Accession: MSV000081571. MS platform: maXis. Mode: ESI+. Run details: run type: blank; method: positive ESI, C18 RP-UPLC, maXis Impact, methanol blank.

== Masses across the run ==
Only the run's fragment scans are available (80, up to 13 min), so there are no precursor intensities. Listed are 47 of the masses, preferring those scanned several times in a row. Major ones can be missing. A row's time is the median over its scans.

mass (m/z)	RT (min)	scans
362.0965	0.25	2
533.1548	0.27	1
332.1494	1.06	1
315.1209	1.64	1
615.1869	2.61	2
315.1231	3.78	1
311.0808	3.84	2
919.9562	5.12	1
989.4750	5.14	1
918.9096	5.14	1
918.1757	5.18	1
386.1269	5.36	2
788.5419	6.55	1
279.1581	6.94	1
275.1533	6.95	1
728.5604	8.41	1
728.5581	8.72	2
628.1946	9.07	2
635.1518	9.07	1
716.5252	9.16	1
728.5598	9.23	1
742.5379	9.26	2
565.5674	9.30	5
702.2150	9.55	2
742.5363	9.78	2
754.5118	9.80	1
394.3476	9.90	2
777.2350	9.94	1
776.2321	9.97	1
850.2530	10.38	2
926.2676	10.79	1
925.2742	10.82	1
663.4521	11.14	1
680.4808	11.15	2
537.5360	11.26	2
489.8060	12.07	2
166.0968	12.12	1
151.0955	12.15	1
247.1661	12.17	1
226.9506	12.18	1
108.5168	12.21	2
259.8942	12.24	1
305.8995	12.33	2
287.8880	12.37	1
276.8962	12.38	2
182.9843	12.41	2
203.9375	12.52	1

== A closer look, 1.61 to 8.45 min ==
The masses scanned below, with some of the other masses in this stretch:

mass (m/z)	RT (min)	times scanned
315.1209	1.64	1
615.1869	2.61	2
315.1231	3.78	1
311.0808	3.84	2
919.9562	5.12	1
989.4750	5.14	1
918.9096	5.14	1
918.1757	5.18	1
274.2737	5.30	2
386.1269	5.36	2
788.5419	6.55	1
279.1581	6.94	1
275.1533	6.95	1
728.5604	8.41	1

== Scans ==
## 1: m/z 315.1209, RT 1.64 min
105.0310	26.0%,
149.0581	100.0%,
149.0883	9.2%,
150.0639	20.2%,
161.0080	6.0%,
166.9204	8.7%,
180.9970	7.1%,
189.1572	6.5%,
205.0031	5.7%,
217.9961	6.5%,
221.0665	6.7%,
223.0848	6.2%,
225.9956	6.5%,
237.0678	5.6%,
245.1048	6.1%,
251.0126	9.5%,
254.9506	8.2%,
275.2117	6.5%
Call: Composition C18H19O5+; not identified further. This scan alone may not settle the call. Some main peaks are unassigned, so the spectrum may be mixed.

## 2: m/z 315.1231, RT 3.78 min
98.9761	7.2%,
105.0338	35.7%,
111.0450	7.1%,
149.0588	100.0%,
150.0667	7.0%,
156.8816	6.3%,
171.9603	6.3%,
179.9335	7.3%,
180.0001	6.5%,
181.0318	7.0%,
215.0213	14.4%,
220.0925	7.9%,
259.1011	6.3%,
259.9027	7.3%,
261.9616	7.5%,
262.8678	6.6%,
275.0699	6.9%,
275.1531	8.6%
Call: [M+H]+ of C18H18O5; best candidate, uncertain: Diethylene glycol dibenzoate, O=C(OCCOCCOC(=O)c1ccccc1)c1ccccc1.
Fragment ions: 105.0338 C7H5O+; 111.0450 C6H7O2+; 149.0588 C9H9O2+
Ranked candidates for C18H18O5 [M+H]+: Diethylene glycol dibenzoate, O=C(OCCOCCOC(=O)c1ccccc1)c1ccccc1, p=70%; something else, p=30%

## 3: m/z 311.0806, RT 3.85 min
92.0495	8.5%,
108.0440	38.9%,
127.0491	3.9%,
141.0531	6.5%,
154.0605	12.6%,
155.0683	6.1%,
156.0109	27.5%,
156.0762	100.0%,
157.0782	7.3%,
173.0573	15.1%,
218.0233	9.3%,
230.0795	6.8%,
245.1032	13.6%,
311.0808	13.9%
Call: Likely Sulfadimethoxine, COc1cc(NS(=O)(=O)c2ccc(N)cc2)nc(OC)n1 (C12H14N4O4S, [M+H]+).
Fragment ions: 92.0495 C6H6N+ (piece *c1ccc(N)cc1); 108.0440 C6H6NO+; 154.0605 C6H8N3O2+ (piece *Nc1cc(OC)nc(OC)n1); 156.0109 C6H6NO2S+ (piece *S(=O)(=O)c1ccc(N)cc1); 156.0762 C6H10N3O2+ (piece *Nc1cc(OC)nc(OC)n1); 218.0233 C6H8N3O4S+ (piece *S(=O)(=O)Nc1cc(OC)nc(OC)n1); 245.1032 C12H13N4O2+; 311.0808 C12H15N4O4S+ precursor
Ranked candidates for C12H14N4O4S [M+H]+: Sulfadimethoxine, COc1cc(NS(=O)(=O)c2ccc(N)cc2)nc(OC)n1, p=78%; sulphamoprine, COc1cc(OC)nc(NS(=O)(=O)c2ccc(N)cc2)n1, p=9%; Sulfadoxine, COc1ncnc(NS(=O)(=O)c2ccc(N)cc2)c1OC, p=5%; something else, p=8%

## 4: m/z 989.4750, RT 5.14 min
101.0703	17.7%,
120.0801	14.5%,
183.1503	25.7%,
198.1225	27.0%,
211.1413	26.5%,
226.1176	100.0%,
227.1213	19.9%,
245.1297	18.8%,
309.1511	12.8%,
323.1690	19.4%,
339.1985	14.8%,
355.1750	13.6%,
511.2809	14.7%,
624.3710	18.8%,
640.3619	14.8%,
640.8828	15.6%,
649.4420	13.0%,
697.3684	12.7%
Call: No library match. No confident formula. Small ions: 120.0801 C8H10N+, 101.0703 C4H9N2O+.

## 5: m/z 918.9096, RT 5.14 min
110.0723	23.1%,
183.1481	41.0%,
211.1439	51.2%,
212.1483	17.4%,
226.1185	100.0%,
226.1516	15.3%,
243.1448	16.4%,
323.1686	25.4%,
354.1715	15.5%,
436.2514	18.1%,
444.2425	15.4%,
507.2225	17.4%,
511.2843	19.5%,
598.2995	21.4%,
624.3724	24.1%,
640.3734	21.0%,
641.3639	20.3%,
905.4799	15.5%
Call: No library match. No confident formula.

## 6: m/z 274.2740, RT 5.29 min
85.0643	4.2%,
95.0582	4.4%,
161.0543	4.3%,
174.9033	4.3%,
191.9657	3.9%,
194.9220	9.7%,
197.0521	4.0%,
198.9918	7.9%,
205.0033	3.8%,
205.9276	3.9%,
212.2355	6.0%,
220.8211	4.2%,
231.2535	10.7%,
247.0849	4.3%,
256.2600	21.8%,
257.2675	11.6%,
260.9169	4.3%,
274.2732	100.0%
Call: Best ion formula, uncertain: C16H36NO2+.

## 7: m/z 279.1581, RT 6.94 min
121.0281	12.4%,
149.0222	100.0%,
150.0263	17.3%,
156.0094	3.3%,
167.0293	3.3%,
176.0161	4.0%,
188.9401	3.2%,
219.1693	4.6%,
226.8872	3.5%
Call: Ion C16H23O4+, likely [M+H]+ of C16H22O4; structure open.

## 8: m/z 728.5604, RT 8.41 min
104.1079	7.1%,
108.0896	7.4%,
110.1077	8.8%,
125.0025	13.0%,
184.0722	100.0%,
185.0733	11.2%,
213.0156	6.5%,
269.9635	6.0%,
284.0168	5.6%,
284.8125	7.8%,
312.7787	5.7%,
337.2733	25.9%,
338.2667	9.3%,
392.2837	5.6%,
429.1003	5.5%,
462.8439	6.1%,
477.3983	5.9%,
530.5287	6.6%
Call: Best ion formula, uncertain: C41H79NO7P+.
Fragment ions: 104.1079 C5H14NO+; 213.0156 C5H10O7P+; 337.2733 C21H37O3+; 530.5287 C36H68NO+

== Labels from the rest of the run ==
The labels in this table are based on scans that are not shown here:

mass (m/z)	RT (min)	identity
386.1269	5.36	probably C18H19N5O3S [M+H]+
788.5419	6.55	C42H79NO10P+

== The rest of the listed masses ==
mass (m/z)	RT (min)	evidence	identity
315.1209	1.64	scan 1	probably C18H19O5+ (the spectrum may be mixed)
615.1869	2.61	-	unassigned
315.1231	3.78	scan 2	tentatively Diethylene glycol dibenzoate, C18H18O5 [M+H]+, usually a lab contaminant
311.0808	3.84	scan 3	likely Sulfadimethoxine, C12H14N4O4S [M+H]+, often an added standard
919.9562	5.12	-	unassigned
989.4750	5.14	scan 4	unassigned
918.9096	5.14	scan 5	unassigned
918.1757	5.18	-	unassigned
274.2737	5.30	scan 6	tentatively C16H36NO2+
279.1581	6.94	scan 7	probably C16H22O4 [M+H]+
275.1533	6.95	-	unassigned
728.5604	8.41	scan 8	tentatively C41H79NO7P+